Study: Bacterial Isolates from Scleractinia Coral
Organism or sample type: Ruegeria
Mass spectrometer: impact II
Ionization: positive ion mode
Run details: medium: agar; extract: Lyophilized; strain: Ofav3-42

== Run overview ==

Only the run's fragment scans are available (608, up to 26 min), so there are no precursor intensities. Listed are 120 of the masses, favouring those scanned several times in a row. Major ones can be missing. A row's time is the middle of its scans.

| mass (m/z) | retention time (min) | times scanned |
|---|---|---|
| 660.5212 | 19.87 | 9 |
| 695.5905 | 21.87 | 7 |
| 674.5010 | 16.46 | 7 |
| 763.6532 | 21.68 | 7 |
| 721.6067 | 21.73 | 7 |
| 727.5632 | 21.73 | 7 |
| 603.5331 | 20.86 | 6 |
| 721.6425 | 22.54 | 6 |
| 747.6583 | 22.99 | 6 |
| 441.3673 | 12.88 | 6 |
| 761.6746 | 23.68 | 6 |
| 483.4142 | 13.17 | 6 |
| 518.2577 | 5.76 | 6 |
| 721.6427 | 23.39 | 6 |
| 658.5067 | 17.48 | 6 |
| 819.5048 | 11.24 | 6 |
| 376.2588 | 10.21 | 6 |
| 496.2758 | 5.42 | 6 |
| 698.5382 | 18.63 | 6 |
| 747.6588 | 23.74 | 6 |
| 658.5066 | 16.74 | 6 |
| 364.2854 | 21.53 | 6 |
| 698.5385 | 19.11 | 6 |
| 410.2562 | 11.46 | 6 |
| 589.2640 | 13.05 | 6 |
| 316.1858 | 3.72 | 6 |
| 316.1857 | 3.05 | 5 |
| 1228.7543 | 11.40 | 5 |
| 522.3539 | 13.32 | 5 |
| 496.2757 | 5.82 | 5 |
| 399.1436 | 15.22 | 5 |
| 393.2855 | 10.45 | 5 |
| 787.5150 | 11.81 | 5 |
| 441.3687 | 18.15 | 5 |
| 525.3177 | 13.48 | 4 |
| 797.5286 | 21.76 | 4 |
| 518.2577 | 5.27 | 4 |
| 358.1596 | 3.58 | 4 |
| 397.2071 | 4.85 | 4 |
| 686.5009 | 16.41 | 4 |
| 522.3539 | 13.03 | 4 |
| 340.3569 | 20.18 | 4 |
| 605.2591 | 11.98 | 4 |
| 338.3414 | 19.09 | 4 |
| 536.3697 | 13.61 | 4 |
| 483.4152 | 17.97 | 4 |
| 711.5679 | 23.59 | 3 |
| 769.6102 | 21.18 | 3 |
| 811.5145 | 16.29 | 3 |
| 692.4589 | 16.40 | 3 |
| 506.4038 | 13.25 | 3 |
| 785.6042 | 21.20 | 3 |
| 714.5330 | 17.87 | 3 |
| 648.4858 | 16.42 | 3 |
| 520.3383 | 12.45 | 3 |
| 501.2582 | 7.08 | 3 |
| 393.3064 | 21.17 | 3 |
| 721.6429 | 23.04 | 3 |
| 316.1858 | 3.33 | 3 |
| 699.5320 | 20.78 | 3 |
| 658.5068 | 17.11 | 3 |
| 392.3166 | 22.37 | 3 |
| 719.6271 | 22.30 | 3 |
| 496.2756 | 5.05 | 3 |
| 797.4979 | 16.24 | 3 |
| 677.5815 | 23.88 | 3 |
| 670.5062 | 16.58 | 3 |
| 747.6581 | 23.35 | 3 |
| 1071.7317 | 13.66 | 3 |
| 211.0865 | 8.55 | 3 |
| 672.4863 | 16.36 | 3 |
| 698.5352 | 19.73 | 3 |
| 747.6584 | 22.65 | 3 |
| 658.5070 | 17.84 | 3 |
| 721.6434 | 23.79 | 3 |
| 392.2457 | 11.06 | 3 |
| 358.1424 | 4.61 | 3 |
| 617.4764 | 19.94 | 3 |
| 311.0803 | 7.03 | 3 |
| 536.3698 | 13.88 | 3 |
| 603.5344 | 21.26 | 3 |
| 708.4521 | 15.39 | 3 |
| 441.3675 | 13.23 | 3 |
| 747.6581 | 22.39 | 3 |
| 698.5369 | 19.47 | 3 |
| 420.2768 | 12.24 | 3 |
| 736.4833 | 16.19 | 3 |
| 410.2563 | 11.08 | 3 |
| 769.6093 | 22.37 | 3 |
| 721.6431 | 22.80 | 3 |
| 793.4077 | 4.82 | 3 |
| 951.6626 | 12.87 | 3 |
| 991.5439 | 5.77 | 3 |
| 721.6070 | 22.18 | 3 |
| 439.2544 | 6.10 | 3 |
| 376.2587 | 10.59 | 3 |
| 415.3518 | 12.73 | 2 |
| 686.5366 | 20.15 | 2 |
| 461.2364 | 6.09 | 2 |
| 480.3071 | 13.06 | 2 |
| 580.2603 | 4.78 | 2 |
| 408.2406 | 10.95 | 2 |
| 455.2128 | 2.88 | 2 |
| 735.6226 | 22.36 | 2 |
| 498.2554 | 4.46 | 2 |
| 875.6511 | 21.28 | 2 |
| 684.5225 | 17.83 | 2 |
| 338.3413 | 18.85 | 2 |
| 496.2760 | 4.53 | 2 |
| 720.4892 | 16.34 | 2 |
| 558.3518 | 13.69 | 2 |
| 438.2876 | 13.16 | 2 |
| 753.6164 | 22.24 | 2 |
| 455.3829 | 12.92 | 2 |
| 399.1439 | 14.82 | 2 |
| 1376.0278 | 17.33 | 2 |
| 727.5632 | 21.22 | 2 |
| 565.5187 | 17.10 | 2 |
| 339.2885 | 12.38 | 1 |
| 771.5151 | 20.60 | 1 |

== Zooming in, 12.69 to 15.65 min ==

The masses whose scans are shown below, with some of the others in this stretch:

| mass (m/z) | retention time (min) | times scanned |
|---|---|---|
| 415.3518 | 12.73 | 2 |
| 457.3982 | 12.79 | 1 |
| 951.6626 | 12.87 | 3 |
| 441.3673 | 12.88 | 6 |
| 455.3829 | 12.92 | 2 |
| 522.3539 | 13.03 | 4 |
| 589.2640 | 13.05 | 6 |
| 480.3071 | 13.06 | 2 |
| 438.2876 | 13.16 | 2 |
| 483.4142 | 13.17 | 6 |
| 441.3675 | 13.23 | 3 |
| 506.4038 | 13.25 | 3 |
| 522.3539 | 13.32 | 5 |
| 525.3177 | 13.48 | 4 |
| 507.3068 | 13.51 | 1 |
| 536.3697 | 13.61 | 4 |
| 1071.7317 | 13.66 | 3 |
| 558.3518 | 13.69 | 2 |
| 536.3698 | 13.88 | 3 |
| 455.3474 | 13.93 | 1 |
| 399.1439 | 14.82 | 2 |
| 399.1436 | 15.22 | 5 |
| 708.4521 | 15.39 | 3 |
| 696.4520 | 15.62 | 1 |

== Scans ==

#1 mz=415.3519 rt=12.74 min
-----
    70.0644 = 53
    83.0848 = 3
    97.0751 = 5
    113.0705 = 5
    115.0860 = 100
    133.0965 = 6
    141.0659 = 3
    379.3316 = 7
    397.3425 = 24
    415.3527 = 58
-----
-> C23H47N2O4+; most likely C23H46N2O4 as [M+H]+. No structure assigned. Class: Carboxylic acids and derivatives.
Peaks:
  70.0644: C4H8N+
  97.0751: C5H9N2+
  113.0705: C5H9N2O+
  115.0860: C5H11N2O+
  133.0965: C5H13N2O2+
  379.3316: C23H43N2O2+ (loss of 2 H2O)
  397.3425: C23H45N2O3+ (loss of H2O)
  415.3527: C23H47N2O4+ precursor
Candidates for C23H46N2O4 [M+H]+, with the chance of each:
  3-hydroxyoctadecanoyl ornithine, CCCCCCCCCCCCCCCC(O)CC(=O)NC(CCCN)C(=O)O (0.19)
  not listed (0.81)

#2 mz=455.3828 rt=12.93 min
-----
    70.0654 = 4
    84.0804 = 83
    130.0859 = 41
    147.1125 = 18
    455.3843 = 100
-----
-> The ion is C26H51N2O4+.
Peaks:
  70.0654: C4H8N+
  84.0804: C5H10N+
  130.0859: C6H12NO2+
  147.1125: C6H15N2O2+
  455.3843: C26H51N2O4+ precursor

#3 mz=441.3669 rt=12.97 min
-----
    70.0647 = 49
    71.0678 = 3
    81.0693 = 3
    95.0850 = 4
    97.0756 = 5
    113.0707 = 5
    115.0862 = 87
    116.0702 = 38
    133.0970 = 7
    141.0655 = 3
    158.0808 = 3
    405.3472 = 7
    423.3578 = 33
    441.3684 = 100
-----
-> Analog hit: FA 17:1 amide of ornithine | [M+H]+ | delta +58.0419 | +C3H6O. Formula C25H48N2O4, [M+H]+. The link is tentative.
Peaks:
  70.0647: C4H8N+
  81.0693: C6H9+
  95.0850: C7H11+
  97.0756: C5H9N2+
  115.0862: C5H11N2O+
  116.0702: C5H10NO2+
  133.0970: C5H13N2O2+
  405.3472: C25H45N2O2+ (loss of 2 H2O)
  423.3578: C25H47N2O3+ (loss of H2O)
  441.3684: C25H49N2O4+ precursor

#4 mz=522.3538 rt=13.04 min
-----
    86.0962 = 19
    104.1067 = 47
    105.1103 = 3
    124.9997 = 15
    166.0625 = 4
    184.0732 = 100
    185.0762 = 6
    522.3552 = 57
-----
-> LPC 18:1, C26H52NO7P, [M+H]+; lysophosphatidylcholine by its class-specific fragments.
Peaks:
  86.0962: C5H12N+
  104.1067: C5H14NO+
  124.9997: C2H6O4P+
  184.0732: C5H15NO4P+
  522.3552: C26H53NO7P+ precursor

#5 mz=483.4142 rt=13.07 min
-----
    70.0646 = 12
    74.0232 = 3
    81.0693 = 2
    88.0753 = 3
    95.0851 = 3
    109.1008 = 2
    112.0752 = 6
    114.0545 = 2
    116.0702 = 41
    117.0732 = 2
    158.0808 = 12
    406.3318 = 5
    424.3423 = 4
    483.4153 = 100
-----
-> Best ion formula, uncertain: C28H55N2O4+. Class: Carboxylic acids and derivatives.
Peaks:
  70.0646: C4H8N+
  74.0232: C2H4NO2+
  81.0693: C6H9+
  88.0753: C4H10NO+
  95.0851: C7H11+
  109.1008: C8H13+
  112.0752: C6H10NO+
  114.0545: C5H8NO2+
  116.0702: C5H10NO2+
  158.0808: C7H12NO3+
  406.3318: C25H44NO3+
  424.3423: C25H46NO4+ (loss of C3H9N)
  483.4153: C28H55N2O4+ precursor

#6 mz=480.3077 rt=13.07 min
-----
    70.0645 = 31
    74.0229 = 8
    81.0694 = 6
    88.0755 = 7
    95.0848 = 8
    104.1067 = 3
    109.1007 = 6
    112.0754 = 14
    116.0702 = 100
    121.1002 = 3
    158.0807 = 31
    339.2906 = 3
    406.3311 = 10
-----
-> C23H47NO7P+; most likely C23H46NO7P as [M+H]+. No structure assigned. A better scan would help confirm this.
Peaks:
  70.0645: C4H8N+
  74.0229: C2H4NO2+
  81.0694: C6H9+
  88.0755: C4H10NO+
  95.0848: C7H11+
  109.1007: C8H13+
  112.0754: C6H10NO+
  116.0702: C5H10NO2+
  158.0807: C7H12NO3+

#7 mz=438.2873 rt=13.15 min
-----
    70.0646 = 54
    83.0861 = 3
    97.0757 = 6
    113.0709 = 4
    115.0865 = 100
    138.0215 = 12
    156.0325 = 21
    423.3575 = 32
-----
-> By mass alone: 115.0865 C5H11N2O+, 97.0757 C5H9N2+, 70.0646 C4H8N+. Possible markers: 70.0646 (proline immonium). No formula scored well. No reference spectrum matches.

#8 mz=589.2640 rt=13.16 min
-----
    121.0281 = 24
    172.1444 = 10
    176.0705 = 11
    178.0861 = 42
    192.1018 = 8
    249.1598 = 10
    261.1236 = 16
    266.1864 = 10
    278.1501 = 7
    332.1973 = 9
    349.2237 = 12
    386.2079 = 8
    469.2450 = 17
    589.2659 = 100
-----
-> C32H37N4O7+; most likely C32H36N4O7 as [M+H]+. No structure assigned. Class: Benzene and substituted derivatives.
Peaks:
  121.0281: C7H5O2+
  172.1444: C8H18N3O+
  176.0705: C10H10NO2+
  178.0861: C10H12NO2+
  192.1018: C11H14NO2+
  249.1598: C14H21N2O2+
  261.1236: C14H17N2O3+
  266.1864: C14H24N3O2+
  278.1501: C14H20N3O3+
  332.1973: C18H26N3O3+
  386.2079: C21H28N3O4+
  469.2450: C25H33N4O5+ (loss of C7H4O2)
  589.2659: C32H37N4O7+ precursor
Candidates for C32H36N4O7 [M+H]+, with the chance of each:
  CC1OC(c2ccccc2O)=NC1C(=O)N(CCCCNC(=O)c1ccccc1O)CCCNC(=O)c1ccccc1O (in silico) (0.22)
  not listed (0.78)

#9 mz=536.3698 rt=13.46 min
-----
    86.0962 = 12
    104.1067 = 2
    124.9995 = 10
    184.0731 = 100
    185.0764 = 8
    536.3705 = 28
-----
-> lysophosphatidylcholine; LPC 19:1; C27H54NO7P; [M+H]+. The chain is known only by its carbons and double bonds.
Peaks:
  86.0962: C5H12N+
  124.9995: C2H6O4P+
  184.0731: C5H15NO4P+
  536.3705: C27H55NO7P+ precursor

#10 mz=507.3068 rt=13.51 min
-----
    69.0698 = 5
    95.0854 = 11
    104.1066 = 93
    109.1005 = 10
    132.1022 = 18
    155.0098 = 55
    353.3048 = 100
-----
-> By mass alone: 132.1022 C6H14NO2+, 109.1005 C8H13+, 104.1066 C5H14NO+, 95.0854 C7H11+, 69.0698 C5H9+. Possible markers: 104.1066 (choline). No formula scored well. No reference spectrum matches.

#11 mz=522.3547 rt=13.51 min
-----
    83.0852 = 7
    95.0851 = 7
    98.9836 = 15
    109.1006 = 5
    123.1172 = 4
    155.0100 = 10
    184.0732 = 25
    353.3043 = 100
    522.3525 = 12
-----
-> The ion is C26H53NO7P+. Class: Glycerophospholipids.
Peaks:
  83.0852: C6H11+
  95.0851: C7H11+
  98.9836: H4O4P+
  109.1006: C8H13+
  155.0100: C3H8O5P+
  184.0732: C5H15NO4P+
  353.3043: C22H41O3+ (loss of C4H12NO4P)
  522.3525: C26H53NO7P+ precursor

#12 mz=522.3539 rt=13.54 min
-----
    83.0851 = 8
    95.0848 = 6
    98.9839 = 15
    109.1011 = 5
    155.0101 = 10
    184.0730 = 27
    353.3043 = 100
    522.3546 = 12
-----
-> The ion is C26H53NO7P+. Class: Glycerophospholipids.
Peaks:
  83.0851: C6H11+
  95.0848: C7H11+
  98.9839: H4O4P+
  109.1011: C8H13+
  155.0101: C3H8O5P+
  184.0730: C5H15NO4P+
  353.3043: C22H41O3+ (loss of C4H12NO4P)
  522.3546: C26H53NO7P+ precursor

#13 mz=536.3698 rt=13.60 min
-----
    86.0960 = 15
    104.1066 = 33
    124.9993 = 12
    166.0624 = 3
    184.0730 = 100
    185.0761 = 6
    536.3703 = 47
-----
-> lysophosphatidylcholine; LPC 19:1; C27H54NO7P; [M+H]+.
Peaks:
  86.0960: C5H12N+
  104.1066: C5H14NO+
  124.9993: C2H6O4P+
  184.0730: C5H15NO4P+
  536.3703: C27H55NO7P+ precursor

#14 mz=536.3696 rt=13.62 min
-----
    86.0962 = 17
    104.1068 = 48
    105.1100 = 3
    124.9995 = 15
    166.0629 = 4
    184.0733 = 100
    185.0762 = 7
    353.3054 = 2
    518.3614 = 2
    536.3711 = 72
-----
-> lysophosphatidylcholine; LPC 19:1; C27H54NO7P; [M+H]+.
Peaks:
  86.0962: C5H12N+
  104.1068: C5H14NO+
  124.9995: C2H6O4P+
  184.0733: C5H15NO4P+
  536.3711: C27H55NO7P+ precursor

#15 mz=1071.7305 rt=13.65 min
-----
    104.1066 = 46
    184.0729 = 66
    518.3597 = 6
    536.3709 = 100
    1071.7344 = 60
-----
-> Comes out with scan 9, and together they fit one molecule, C27H54NO7P, as [M+H]+ there and [2M+H]+ here. The ion is then C54H109N2O14P2+.
Peaks:
  104.1066: C5H14NO+
  184.0729: C5H15NO4P+
  1071.7344: C54H109N2O14P2+ precursor

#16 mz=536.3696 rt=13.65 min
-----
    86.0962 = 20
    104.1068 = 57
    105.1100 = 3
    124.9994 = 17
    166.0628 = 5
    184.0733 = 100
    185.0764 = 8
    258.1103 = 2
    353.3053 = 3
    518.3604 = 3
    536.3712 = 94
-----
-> lysophosphatidylcholine; LPC 19:1; C27H54NO7P; [M+H]+. The chain is known only by its carbons and double bonds.
Peaks:
  86.0962: C5H12N+
  104.1068: C5H14NO+
  124.9994: C2H6O4P+
  166.0628: C5H13NO3P+
  184.0733: C5H15NO4P+
  536.3712: C27H55NO7P+ precursor

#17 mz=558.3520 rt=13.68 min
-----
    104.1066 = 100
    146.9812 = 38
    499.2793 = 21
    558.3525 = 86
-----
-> This mass peaks at the same time as that of scan 9, and the two masses fit one molecule, C27H54NO7P, as [M+H]+ there and [M+Na]+ here. Tentatively the lipid LPC 19:1 (C27H54NO7P, [M+Na]+).
Peaks:
  104.1066: C5H14NO+
  146.9812: C2H5NaO4P+
  499.2793: C24H45NaO7P+ (loss of C3H9N)
  558.3525: C27H54NNaO7P+ precursor

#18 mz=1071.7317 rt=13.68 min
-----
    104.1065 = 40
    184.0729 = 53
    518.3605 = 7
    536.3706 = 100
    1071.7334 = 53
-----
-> This mass peaks at the same time as that of scan 9, and the two masses fit one molecule, C27H54NO7P, as [M+H]+ there and [2M+H]+ here. That would make the ion C54H109N2O14P2+.

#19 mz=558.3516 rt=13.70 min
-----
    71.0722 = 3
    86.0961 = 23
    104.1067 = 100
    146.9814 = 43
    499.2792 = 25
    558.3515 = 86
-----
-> This mass peaks at the same time as that of scan 9, and together they fit one molecule, C27H54NO7P, as [M+H]+ there and [M+Na]+ here. Tentatively the lipid LPC 19:1 (C27H54NO7P, [M+Na]+).
Peaks:
  86.0961: C5H12N+
  104.1067: C5H14NO+
  146.9814: C2H5NaO4P+
  499.2792: C24H45NaO7P+ (loss of C3H9N)
  558.3515: C27H54NNaO7P+ precursor

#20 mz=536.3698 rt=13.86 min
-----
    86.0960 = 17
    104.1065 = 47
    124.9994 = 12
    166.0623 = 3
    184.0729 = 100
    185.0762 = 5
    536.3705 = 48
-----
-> Level 3: LPC 19:1 | C27H54NO7P | [M+H]+. The chain is known only by its carbons and double bonds.
Peaks:
  86.0960: C5H12N+
  104.1065: C5H14NO+
  124.9994: C2H6O4P+
  184.0729: C5H15NO4P+
  536.3705: C27H55NO7P+ precursor

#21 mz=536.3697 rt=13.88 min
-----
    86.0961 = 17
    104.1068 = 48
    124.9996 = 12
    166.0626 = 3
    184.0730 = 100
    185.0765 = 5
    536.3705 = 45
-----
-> Lipid: LPC 19:1 (C27H54NO7P, [M+H]+).
Peaks:
  86.0961: C5H12N+
  104.1068: C5H14NO+
  124.9996: C2H6O4P+
  184.0730: C5H15NO4P+
  536.3705: C27H55NO7P+ precursor

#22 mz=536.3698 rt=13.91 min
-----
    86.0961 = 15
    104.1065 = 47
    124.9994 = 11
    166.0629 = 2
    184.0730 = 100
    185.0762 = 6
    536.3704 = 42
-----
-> Fragments are those of a lysophosphatidylcholine. Mass fits LPC 19:1, C27H54NO7P, as [M+H]+.
Peaks:
  86.0961: C5H12N+
  104.1065: C5H14NO+
  124.9994: C2H6O4P+
  184.0730: C5H15NO4P+
  536.3704: C27H55NO7P+ precursor

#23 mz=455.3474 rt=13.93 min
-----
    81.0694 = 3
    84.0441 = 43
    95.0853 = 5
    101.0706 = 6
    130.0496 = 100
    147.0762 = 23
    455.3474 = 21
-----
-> The ion is C25H47N2O5+. Class: Carboxylic acids and derivatives.
Peaks:
  84.0441: C4H6NO+
  95.0853: C7H11+
  101.0706: C4H9N2O+
  130.0496: C5H8NO3+
  147.0762: C5H11N2O3+
  455.3474: C25H47N2O5+ precursor

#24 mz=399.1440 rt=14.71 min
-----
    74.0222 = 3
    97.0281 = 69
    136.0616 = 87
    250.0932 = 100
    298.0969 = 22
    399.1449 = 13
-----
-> The ion is C15H23N6O5S+. Class: 5'-deoxyribonucleosides.
Peaks:
  97.0281: C5H5O2+
  136.0616: C5H6N5+
  250.0932: C10H12N5O3+ (loss of C5H11NO2S)
  298.0969: C11H16N5O3S+ (loss of C4H7NO2)
  399.1449: C15H23N6O5S+ precursor

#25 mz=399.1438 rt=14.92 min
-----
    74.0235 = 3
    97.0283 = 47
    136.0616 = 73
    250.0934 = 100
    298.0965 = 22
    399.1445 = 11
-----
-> The ion is C15H23N6O5S+. Class: 5'-deoxyribonucleosides.
Peaks:
  97.0283: C5H5O2+
  136.0616: C5H6N5+
  250.0934: C10H12N5O3+ (loss of C5H11NO2S)
  298.0965: C11H16N5O3S+ (loss of C4H7NO2)
  399.1445: C15H23N6O5S+ precursor

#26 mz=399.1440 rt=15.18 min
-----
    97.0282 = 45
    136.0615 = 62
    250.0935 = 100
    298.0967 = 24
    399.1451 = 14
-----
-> The ion is C15H23N6O5S+. Class: 5'-deoxyribonucleosides.
Peaks:
  97.0282: C5H5O2+
  136.0615: C5H6N5+
  250.0935: C10H12N5O3+ (loss of C5H11NO2S)
  298.0967: C11H16N5O3S+ (loss of C4H7NO2)
  399.1451: C15H23N6O5S+ precursor

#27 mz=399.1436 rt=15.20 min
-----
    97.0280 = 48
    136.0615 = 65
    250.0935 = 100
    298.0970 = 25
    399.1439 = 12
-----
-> The ion is C15H23N6O5S+. Class: 5'-deoxyribonucleosides.
Peaks:
  97.0280: C5H5O2+
  136.0615: C5H6N5+
  250.0935: C10H12N5O3+ (loss of C5H11NO2S)
  298.0970: C11H16N5O3S+ (loss of C4H7NO2)
  399.1439: C15H23N6O5S+ precursor

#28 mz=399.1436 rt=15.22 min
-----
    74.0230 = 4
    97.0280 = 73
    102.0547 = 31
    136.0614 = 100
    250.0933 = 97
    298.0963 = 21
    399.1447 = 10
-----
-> Putatively S-adenosyl-L-methionine (C15H22N6O5S, [M+H]+): C[S+](CCC(N)C(=O)[O-])CC1OC(n2cnc3c(N)ncnc32)C(O)C1O. Belongs to 5-deoxyribonucleosides.
Peaks:
  97.0280: C5H5O2+
  102.0547: C4H8NO2+
  136.0614: C5H6N5+ protonated adenine
  250.0933: C10H12N5O3+ (*CC1OC(n2cnc3c(N)ncnc32)C(O)C1O)
  298.0963: C11H16N5O3S+ (loss of C4H7NO2)
  399.1447: C15H23N6O5S+ precursor

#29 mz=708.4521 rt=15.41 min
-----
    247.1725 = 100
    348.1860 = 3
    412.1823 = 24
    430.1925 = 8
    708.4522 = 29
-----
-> Ranked ion formulas (unconfirmed): C39H68NO6P2+ 0.10. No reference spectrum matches.

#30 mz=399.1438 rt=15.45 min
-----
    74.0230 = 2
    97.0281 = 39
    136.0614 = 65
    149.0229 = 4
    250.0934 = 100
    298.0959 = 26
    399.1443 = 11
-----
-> The ion is C15H23N6O5S+. Class: 5'-deoxyribonucleosides.
Peaks:
  97.0281: C5H5O2+
  149.0229: C8H5O3+
  250.0934: C10H12N5O3+ (loss of C5H11NO2S)
  298.0959: C11H16N5O3S+ (loss of C4H7NO2)
  399.1443: C15H23N6O5S+ precursor

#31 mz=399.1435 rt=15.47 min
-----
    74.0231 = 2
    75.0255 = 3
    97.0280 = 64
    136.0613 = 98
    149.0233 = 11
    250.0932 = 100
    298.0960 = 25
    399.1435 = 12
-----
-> The ion is C15H23N6O5S+. Class: 5'-deoxyribonucleosides.
Peaks:
  97.0280: C5H5O2+
  250.0932: C10H12N5O3+ (loss of C5H11NO2S)
  298.0960: C11H16N5O3S+ (loss of C4H7NO2)
  399.1435: C15H23N6O5S+ precursor

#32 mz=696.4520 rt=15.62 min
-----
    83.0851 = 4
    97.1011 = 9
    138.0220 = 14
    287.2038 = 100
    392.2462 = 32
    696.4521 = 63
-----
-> By mass alone: 97.1011 C7H13+. Ranked ion formulas (unconfirmed): C38H68NO6P2+ 0.09. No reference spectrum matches.

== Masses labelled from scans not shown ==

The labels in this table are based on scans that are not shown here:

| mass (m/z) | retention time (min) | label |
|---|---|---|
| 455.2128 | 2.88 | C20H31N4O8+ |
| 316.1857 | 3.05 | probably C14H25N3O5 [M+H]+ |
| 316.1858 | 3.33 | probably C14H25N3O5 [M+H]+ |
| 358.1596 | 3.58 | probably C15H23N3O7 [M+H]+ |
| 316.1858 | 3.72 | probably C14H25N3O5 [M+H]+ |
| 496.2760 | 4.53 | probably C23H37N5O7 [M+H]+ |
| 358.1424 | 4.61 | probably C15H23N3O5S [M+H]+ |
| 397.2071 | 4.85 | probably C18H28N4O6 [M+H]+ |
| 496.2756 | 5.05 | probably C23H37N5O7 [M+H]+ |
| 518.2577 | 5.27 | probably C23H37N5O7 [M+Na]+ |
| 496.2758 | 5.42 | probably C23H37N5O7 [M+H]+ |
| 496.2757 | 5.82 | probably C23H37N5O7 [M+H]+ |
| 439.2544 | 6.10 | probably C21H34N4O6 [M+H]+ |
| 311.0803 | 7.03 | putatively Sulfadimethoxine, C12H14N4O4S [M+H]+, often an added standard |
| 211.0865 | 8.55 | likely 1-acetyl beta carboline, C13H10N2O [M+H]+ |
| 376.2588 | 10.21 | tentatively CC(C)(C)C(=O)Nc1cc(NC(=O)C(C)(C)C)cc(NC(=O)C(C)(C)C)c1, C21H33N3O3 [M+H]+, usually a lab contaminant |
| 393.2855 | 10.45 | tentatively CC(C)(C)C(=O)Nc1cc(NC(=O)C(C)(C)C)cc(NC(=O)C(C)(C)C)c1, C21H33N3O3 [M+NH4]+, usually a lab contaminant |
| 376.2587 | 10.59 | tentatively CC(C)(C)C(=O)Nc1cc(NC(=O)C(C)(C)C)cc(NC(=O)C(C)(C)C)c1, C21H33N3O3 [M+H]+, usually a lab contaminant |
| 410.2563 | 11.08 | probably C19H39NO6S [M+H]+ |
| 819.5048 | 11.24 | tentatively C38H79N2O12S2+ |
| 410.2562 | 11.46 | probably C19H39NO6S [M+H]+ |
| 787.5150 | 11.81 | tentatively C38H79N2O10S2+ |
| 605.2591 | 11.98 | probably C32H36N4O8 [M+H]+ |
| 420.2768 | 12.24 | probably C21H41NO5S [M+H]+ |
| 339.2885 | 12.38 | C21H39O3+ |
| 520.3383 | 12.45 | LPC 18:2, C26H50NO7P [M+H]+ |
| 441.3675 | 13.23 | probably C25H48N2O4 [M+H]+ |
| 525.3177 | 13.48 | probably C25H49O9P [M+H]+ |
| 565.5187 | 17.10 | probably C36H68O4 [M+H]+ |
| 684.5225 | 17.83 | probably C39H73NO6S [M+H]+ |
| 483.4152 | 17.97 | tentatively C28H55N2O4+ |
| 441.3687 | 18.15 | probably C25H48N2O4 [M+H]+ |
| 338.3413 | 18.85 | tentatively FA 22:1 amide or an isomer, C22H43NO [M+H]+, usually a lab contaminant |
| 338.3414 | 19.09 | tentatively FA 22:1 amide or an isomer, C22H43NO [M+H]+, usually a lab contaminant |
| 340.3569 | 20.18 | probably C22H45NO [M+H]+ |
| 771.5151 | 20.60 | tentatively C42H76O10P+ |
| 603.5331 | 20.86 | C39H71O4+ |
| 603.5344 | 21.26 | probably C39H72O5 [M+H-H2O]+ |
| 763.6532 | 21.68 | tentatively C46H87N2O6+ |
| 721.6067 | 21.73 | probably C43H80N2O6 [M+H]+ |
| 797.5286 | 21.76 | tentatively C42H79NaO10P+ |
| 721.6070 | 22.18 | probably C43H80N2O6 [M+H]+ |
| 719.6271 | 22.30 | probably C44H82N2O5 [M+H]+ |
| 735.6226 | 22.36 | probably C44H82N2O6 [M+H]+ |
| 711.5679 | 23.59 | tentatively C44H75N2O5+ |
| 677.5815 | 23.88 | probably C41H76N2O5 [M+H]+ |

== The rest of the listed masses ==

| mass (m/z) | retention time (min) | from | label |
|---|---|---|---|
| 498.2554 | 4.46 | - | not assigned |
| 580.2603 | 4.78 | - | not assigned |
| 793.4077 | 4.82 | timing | probably [2M+H]+ of the molecule that gives 397.2071 (C18H28N4O6) |
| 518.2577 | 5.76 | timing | probably [M+Na]+ of the molecule that gives 496.2757 (C23H37N5O7) |
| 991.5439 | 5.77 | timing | probably [2M+H]+ of the molecule that gives 496.2757 (C23H37N5O7) |
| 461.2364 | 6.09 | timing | probably [M+Na]+ of the molecule that gives 439.2544 (C21H34N4O6) |
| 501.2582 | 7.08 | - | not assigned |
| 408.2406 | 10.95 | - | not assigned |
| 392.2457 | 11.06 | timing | probably [M+H-H2O]+ of the molecule that gives 410.2563 (C19H39NO6S) |
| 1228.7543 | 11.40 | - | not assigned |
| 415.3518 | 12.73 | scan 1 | probably C23H46N2O4 [M+H]+ |
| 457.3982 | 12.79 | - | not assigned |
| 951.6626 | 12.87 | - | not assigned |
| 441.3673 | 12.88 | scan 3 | probably C25H48N2O4 [M+H]+ |
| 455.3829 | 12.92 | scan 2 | C26H51N2O4+ |
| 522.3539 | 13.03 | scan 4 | LPC 18:1, C26H52NO7P [M+H]+ |
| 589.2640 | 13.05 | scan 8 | probably C32H36N4O7 [M+H]+ |
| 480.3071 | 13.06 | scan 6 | probably C23H46NO7P [M+H]+ |
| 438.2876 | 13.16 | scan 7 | not assigned |
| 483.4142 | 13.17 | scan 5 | tentatively C28H55N2O4+ |
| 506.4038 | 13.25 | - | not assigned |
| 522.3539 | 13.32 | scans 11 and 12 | C26H53NO7P+ |
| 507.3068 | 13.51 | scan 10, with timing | probably [M+H-H2O]+ of the molecule that gives 525.3177 (C25H49O9P) |
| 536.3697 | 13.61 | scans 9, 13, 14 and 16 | LPC 19:1, C27H54NO7P [M+H]+ |
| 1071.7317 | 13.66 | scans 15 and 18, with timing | probably [2M+H]+ of the molecule that gives 536.3697 (LPC 19:1) |
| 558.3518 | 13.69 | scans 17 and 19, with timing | probably [M+Na]+ of the molecule that gives 536.3697 (LPC 19:1) |
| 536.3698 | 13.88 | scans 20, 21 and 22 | LPC 19:1, C27H54NO7P [M+H]+ |
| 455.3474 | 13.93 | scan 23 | C25H47N2O5+ |
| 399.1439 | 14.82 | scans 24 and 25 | C15H23N6O5S+ |
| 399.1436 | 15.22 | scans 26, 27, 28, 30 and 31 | putatively S-adenosyl-L-methionine, C15H22N6O5S [M+H]+ |
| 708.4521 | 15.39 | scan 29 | not assigned |
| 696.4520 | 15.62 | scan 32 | not assigned |
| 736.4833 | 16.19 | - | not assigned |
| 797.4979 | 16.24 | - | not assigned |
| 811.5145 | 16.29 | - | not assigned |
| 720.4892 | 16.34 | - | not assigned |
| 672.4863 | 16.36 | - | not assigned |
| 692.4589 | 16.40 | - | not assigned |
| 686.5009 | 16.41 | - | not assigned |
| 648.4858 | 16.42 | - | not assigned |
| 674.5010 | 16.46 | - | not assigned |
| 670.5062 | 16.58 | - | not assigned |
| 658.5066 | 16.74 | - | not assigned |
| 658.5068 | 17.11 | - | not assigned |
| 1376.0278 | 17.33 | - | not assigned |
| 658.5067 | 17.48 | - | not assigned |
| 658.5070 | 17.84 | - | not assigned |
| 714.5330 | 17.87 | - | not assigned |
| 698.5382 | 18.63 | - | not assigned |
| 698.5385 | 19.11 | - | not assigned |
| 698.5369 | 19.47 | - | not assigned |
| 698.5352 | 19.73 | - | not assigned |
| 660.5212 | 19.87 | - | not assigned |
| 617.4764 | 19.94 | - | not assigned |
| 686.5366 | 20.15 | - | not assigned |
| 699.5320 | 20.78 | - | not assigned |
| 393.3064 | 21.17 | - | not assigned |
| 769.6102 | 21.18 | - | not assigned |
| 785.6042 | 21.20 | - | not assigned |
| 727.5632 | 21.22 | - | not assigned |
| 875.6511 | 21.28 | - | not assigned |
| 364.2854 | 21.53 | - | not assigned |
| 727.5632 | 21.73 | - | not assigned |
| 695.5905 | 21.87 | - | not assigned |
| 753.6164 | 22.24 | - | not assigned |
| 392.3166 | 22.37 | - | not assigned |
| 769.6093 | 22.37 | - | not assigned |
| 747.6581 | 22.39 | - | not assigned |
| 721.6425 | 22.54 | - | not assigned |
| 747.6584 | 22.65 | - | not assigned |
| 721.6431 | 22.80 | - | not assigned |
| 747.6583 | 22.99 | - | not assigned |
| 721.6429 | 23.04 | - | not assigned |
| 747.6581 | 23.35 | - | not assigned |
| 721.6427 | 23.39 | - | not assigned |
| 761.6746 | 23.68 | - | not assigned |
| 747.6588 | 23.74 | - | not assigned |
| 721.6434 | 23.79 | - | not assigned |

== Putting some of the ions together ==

- At 4.85 min, 2 masses probably come from one molecule, C18H28N4O6: 397.2071 [M+H]+ and 793.4077 [2M+H]+.
- At 5.82 min, 3 masses probably come from one molecule, C23H37N5O7: 496.2757 [M+H]+, 518.2577 [M+Na]+ and 991.5439 [2M+H]+.
- At 6.10 min, 2 masses probably come from one molecule, C21H34N4O6: 439.2544 [M+H]+ and 461.2364 [M+Na]+.
- At 11.08 min, 2 masses probably come from one molecule, C19H39NO6S: 410.2563 [M+H]+ and 392.2457 [M+H-H2O]+.
- At 13.48 min, 2 masses probably come from one molecule, C25H49O9P: 525.3177 [M+H]+ and 507.3068 [M+H-H2O]+.
- At 13.61 min, 3 masses probably come from one molecule, LPC 19:1 (C27H54NO7P): 536.3697 [M+H]+, 558.3518 [M+Na]+ and 1071.7317 [2M+H]+.